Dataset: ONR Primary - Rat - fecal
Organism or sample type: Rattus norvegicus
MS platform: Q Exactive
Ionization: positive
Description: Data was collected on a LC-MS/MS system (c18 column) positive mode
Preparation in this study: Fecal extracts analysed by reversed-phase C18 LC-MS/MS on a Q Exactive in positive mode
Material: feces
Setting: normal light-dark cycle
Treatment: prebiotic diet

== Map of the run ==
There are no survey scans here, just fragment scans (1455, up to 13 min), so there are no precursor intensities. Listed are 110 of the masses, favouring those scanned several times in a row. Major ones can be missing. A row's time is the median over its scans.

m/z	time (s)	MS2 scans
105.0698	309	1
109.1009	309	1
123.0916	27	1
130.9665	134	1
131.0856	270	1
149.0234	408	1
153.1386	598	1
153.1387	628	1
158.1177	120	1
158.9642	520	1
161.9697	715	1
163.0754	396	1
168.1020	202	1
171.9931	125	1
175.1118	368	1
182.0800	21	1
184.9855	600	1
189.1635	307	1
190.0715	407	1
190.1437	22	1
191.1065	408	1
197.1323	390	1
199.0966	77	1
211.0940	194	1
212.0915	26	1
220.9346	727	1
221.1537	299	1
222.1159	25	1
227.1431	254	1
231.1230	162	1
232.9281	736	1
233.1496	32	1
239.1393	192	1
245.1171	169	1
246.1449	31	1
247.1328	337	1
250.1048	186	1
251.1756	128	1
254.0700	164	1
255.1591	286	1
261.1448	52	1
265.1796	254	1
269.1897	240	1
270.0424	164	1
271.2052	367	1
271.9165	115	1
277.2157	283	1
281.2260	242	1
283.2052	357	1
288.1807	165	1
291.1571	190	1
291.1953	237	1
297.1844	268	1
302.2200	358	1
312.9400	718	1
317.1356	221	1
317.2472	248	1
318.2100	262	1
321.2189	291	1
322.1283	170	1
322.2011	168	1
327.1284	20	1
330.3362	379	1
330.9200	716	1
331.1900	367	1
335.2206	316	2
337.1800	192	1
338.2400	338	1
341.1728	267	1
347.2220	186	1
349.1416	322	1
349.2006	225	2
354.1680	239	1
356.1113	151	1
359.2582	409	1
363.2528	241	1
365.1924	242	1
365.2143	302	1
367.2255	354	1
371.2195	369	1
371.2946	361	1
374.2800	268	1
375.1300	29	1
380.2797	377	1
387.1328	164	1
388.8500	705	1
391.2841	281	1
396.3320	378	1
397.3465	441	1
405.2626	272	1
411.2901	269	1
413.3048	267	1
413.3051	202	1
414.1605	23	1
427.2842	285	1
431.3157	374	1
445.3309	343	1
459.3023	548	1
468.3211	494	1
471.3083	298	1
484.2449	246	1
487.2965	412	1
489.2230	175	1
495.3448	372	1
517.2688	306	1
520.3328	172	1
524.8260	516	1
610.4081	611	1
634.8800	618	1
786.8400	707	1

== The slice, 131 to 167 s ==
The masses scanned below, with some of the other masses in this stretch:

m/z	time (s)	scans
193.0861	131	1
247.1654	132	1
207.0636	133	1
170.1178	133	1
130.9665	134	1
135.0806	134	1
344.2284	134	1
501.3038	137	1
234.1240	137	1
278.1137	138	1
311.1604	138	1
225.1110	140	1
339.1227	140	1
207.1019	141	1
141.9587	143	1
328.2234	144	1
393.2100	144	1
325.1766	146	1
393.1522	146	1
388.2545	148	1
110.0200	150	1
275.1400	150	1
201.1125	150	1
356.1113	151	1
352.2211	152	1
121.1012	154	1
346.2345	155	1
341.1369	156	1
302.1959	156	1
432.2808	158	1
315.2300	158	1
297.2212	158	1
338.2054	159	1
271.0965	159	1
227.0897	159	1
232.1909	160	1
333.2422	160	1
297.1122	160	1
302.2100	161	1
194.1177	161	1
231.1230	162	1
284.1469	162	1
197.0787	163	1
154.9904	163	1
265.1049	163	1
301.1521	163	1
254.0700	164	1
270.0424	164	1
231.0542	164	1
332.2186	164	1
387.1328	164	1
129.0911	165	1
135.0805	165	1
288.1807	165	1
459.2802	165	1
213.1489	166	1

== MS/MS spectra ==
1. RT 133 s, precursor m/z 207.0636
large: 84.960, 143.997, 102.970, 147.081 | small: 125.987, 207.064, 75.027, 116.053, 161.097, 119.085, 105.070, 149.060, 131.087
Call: Ion formula C9H12NaO4+; adduct and structure open. Another ion of the same compound would help confirm this. Much of the strong signal is not assigned to this ion.

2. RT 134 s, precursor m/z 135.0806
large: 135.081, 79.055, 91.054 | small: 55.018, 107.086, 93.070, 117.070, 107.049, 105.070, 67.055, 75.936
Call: Ion formula C9H11O+; adduct and structure open. (p = 1.00).
Assigned peaks: 135.081 precursor; 117.070 C9H9+ loss of H2O; 107.086 C8H11+ loss of CO; 107.049 C7H7O+ loss of C2H4; 105.070 C8H9+ loss of CH2O; 93.070 C7H9+ loss of C2H2O; 91.054 C7H7+ loss of C2H4O; 79.055 C6H7+ loss of C3H4O; 67.055 C5H7+ loss of C4H4O; 55.018 C3H3O+ loss of C6H8
Chance of each structure for C9H12O2 [M+H-H2O]+: 3a-hydroxy-5,6,7,7a-tetrahydro-4H-inden-1-one, O=C1C=CC2(O)CCCCC12, p=5%; 7-hydroxy-3a,4,5,6,7,7a-hexahydroinden-1-one, O=C1C=CC2CCCC(O)C12, p=3%; 3-(cyclohexen-1-yl)prop-2-enoic acid, O=C(O)C=CC1=CCCCC1, p=3%; something else, p=89%

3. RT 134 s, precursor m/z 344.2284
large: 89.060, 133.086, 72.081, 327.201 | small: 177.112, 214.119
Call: Ion formula C14H34NO8+; adduct and structure open. (p = 1.00).
Assigned peaks: 327.201 C14H31O8+ loss of NH3; 177.112 C8H17O4+; 133.086 C6H13O3+; 89.060 C4H9O2+

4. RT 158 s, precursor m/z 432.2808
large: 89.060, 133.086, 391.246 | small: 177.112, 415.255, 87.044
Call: Likely Nonaethylene glycol, OCCOCCOCCOCCOCCOCCOCCOCCOCCO (C18H38O10, [M+NH4]+). (p = 0.87).
Assigned peaks: 415.255 C18H39O10+ loss of NH3; 177.112 C8H17O4+ (piece *CCOCCOCCOCCO); 133.086 C6H13O3+ (piece *CCOCCOCCO); 89.060 C4H9O2+ (piece *CCOCCO); 87.044 C4H7O2+
Chance of each structure for C18H38O10 [M+NH4]+: Nonaethylene glycol, OCCOCCOCCOCCOCCOCCOCCOCCOCCO, p=87%; something else, p=13%

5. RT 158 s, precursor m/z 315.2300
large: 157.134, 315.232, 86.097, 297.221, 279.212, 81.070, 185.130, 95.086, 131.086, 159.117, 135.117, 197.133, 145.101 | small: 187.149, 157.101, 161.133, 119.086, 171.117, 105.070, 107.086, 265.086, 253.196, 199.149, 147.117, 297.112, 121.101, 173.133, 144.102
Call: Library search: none. No confident formula. Small ions: 161.133 C12H17+, 157.134 C8H17N2O+, 157.101 C12H13+, 147.117 C11H15+, 145.101 C11H13+, 135.117 C10H15+, 121.101 C9H13+, 119.086 C9H11+, 107.086 C8H11+, 105.070 C8H9+, 95.086 C7H11+, 86.097 C5H12N+, 81.070 C6H9+.

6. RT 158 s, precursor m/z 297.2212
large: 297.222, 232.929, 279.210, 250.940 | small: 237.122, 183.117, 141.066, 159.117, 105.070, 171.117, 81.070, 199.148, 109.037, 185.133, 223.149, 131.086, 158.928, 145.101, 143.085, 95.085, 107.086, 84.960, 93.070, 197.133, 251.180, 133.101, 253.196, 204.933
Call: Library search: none. No confident formula. Mass differences fit H2O to 279.210, C2H6O to 251.180. Small ions: 171.117 C13H15+, 159.117 C12H15+, 145.101 C11H13+, 143.085 C11H11+, 133.101 C10H13+, 131.086 C10H11+, 107.086 C8H11+, 105.070 C8H9+, 95.085 C7H11+, 93.070 C7H9+, 81.070 C6H9+.

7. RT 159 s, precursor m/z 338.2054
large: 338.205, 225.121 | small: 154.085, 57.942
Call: Best ion formula, uncertain: C15H29N3NaO4+. (p = 0.76).
Assigned peaks: 338.205 precursor; 225.121 C9H18N2NaO3+; 154.085 C6H13NNaO2+
Chance of each structure for C15H29N3O4 [M+Na]+: COC(=O)C(CC(C)C)NC(=O)CNC(=O)C(N)CC(C)C, p=10%; CC(C)CC(N)C(=O)NC(CC(C)C)C(=O)NCCC(=O)O, p=4%; something else, p=86%

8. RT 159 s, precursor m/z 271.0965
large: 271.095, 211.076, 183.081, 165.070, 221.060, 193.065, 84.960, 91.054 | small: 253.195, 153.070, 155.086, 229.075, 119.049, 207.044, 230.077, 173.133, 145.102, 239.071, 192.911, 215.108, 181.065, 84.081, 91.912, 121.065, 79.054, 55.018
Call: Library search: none. Formula candidates: C16H15O4+, score 0.85. If right, neutral C16H14O4, [M+H]+. Under C16H15O4+: fragments: 239.071 C15H11O3+, 221.060 C15H9O2+, 211.076 C14H11O2+, 193.065 C14H9O+, 183.081 C13H11O+, 181.065 C13H9O+, 165.070 C13H9+, 155.086 C12H11+, 153.070 C12H9+, 121.065 C8H9O+, 119.049 C8H7O+, 91.054 C7H7+, 79.054 C6H7+, 55.018 C3H3O+. Mass differences fit C2H4O2 to 211.076.

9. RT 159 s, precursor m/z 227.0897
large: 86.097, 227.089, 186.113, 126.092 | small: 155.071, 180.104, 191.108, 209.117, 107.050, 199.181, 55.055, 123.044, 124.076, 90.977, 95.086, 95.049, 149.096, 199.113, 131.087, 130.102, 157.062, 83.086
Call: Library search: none. No confident formula. Small ions: 149.096 C10H13O+, 124.076 C7H10NO+, 95.086 C7H11+.

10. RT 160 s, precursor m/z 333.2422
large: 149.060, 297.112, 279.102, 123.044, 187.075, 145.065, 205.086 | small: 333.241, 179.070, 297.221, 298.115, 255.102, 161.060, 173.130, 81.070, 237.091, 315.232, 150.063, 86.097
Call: Likely formula C21H32O3 ([M+H]+, ion C21H33O3+). (p = 0.73).
Assigned peaks: 333.241 precursor; 315.232 C21H31O2+ loss of H2O; 297.221 C21H29O+ loss of 2 H2O; 205.086 C12H13O3+; 179.070 C10H11O3+; 161.060 C10H9O2+; 149.060 C9H9O2+; 145.065 C10H9O+; 123.044 C7H7O2+; 81.070 C6H9+
Chance of each structure for C21H32O3 [M+H]+: 17alpha-hydroxypregnenolone, CC(=O)C1(O)CCC2C3CC=C4CC(O)CCC4(C)C3CCC21C, p=43%; something else, p=57%

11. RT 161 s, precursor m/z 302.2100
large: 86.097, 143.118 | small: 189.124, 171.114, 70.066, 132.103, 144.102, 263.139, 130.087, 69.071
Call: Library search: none. No confident formula. Small ions: 171.114 C8H15N2O2+, 144.102 C7H14NO2+, 132.103 C6H14NO2+, 130.087 C6H12NO2+, 86.097 C5H12N+, 70.066 C4H8N+, 69.071 C5H9+.

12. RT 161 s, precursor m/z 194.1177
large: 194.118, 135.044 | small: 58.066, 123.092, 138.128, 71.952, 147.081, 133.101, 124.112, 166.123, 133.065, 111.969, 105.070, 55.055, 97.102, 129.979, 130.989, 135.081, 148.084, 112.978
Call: Likely formula C11H15NO2 ([M+H]+, ion C11H16NO2+). (p = 0.70).
Assigned peaks: 194.118 precursor; 166.123 C10H16NO+ loss of CO; 147.081 C10H11O+ loss of CH5NO; 138.128 C9H16N+ loss of C2O2; 135.081 C9H11O+ loss of C2H5NO; 135.044 C8H7O2+ loss of C3H9N; 133.101 C10H13+ loss of CH3NO2; 133.065 C9H9O+ loss of C2H7NO; 124.112 C8H14N+ loss of C3H2O2; 105.070 C8H9+ loss of C3H7NO2; 97.102 C7H13+ loss of C4H3NO2; 58.066 C3H8N+; 55.055 C4H7+

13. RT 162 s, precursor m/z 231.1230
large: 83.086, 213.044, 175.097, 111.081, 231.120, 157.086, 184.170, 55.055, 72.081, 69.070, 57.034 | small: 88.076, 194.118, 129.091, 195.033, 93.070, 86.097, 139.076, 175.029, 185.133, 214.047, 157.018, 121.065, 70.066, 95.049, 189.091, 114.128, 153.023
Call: Likely formula C11H18O5 ([M+H]+, ion C11H19O5+). (p = 0.80).
Assigned peaks: 175.097 C8H15O4+ loss of C3H4O; 157.086 C8H13O3+ loss of C3H6O2; 139.076 C8H11O2+ loss of C3H8O3; 129.091 C7H13O2+; 121.065 C8H9O+; 111.081 C7H11O+; 95.049 C6H7O+; 93.070 C7H9+; 83.086 C6H11+; 69.070 C5H9+; 57.034 C3H5O+; 55.055 C4H7+
Chance of each structure for C11H18O5 [M+H]+: 8-(oxiran-2-ylmethoxy)-8-oxooctanoic acid, O=C(O)CCCCCCC(=O)OCC1CO1, p=29%; something else, p=71%

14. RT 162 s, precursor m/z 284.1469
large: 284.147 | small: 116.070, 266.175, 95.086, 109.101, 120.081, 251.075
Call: Best ion formula, uncertain: C18H22NS+. A better scan would help confirm this.

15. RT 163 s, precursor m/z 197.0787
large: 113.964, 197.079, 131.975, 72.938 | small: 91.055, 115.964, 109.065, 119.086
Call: Best ion formula, uncertain: C8H14NaO4+. Another ion of the same compound would help confirm this. Much of the strong signal is not assigned to this ion.

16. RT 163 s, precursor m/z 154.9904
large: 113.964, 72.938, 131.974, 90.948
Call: Reads as inorganic or metal-containing ion. (p = 0.80)

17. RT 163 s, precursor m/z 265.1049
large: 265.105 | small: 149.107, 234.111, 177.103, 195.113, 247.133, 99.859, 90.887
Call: Best ion formula, uncertain: C12H18NaO5+. Another ion of the same compound would help confirm this.

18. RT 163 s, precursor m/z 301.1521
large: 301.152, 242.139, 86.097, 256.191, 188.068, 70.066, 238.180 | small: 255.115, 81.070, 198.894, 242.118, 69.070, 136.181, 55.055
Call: Best ion formula, uncertain: C15H22N2NaO3+. (p = 0.50).
Assigned peaks: 301.152 precursor; 242.139 C13H19N2NaO+•; 242.118 C15H16NO2+; 188.068 C9H11NNaO2+; 86.097 C5H12N+; 81.070 C6H9+; 70.066 C4H8N+; 69.070 C5H9+; 55.055 C4H7+

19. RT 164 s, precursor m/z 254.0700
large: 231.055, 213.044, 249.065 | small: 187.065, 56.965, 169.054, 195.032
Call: Reads as metal adduct ion. (p = 0.73)

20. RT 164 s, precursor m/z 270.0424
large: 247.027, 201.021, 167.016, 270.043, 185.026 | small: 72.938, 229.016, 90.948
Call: Probably not a sample metabolite as such: iron adduct ion, FeC10H16NO4+. (p = 0.66)

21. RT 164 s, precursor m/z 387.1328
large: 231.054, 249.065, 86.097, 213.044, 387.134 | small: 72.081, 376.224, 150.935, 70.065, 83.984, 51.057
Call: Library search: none. Formula candidates: C15H23N4O6S+, score 0.20. Small ions: 86.097 C5H12N+, 72.081 C4H10N+, 70.065 C4H8N+.

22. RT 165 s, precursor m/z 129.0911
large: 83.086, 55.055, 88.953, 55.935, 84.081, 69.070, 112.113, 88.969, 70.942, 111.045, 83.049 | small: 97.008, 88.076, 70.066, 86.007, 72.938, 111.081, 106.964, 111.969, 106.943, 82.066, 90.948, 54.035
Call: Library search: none. No confident formula. Mass differences fit CH2O2 to 83.086, C2H6O to 83.049, C2H4O2 to 69.070. Small ions: 88.076 C4H10NO+, 84.081 C5H10N+, 83.086 C6H11+, 83.049 C5H7O+, 82.066 C5H8N+, 70.066 C4H8N+, 69.070 C5H9+, 55.055 C4H7+.

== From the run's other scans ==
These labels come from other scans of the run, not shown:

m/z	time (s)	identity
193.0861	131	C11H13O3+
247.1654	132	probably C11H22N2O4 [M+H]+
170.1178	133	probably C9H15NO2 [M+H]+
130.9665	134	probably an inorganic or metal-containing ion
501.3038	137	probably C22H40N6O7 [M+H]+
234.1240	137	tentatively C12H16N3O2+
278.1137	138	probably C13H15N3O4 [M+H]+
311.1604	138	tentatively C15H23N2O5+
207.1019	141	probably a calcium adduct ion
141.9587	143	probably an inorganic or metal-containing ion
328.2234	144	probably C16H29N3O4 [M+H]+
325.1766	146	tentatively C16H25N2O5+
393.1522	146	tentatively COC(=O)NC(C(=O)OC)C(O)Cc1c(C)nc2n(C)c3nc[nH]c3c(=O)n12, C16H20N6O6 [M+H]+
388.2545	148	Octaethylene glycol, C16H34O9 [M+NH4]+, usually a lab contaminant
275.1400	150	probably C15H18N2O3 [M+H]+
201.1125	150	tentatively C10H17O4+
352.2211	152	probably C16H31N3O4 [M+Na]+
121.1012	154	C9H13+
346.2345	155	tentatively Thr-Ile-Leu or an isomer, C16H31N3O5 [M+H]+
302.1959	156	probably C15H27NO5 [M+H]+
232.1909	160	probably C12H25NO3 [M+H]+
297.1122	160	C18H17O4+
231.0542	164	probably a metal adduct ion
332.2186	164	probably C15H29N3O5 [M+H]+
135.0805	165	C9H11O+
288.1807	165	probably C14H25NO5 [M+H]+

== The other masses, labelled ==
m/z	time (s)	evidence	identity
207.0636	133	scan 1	probably C9H12NaO4+ (the spectrum may be mixed)
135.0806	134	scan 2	C9H11O+
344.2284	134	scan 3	C14H34NO8+
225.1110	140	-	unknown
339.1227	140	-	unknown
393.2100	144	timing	probably [M+Na]+ of the molecule that gives 388.2545 (Octaethylene glycol), usually a lab contaminant
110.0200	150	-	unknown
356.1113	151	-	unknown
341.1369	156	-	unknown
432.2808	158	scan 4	likely Nonaethylene glycol, C18H38O10 [M+NH4]+, usually a lab contaminant
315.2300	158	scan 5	unknown
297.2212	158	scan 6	unknown
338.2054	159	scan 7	tentatively C15H29N3NaO4+
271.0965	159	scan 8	unknown
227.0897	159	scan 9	unknown
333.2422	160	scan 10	probably C21H32O3 [M+H]+
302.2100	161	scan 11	unknown
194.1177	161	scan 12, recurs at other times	probably C11H15NO2 [M+H]+ (perhaps background, or a peak's tail)
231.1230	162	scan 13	probably C11H18O5 [M+H]+
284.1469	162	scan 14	tentatively C18H22NS+
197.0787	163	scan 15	tentatively C8H14NaO4+ (the spectrum may be mixed)
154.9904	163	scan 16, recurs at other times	probably an inorganic or metal-containing ion (perhaps background, or a peak's tail)
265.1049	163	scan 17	tentatively C12H18NaO5+
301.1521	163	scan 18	tentatively C15H22N2NaO3+
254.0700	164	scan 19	probably a metal adduct ion
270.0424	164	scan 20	probably an iron adduct ion
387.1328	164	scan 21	unknown
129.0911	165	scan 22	unknown
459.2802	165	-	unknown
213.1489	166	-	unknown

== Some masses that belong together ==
- At 148 s, 2 masses probably come from one molecule, Octaethylene glycol (C16H34O9), usually a lab contaminant: 388.2545 [M+NH4]+ and 393.2100 [M+Na]+.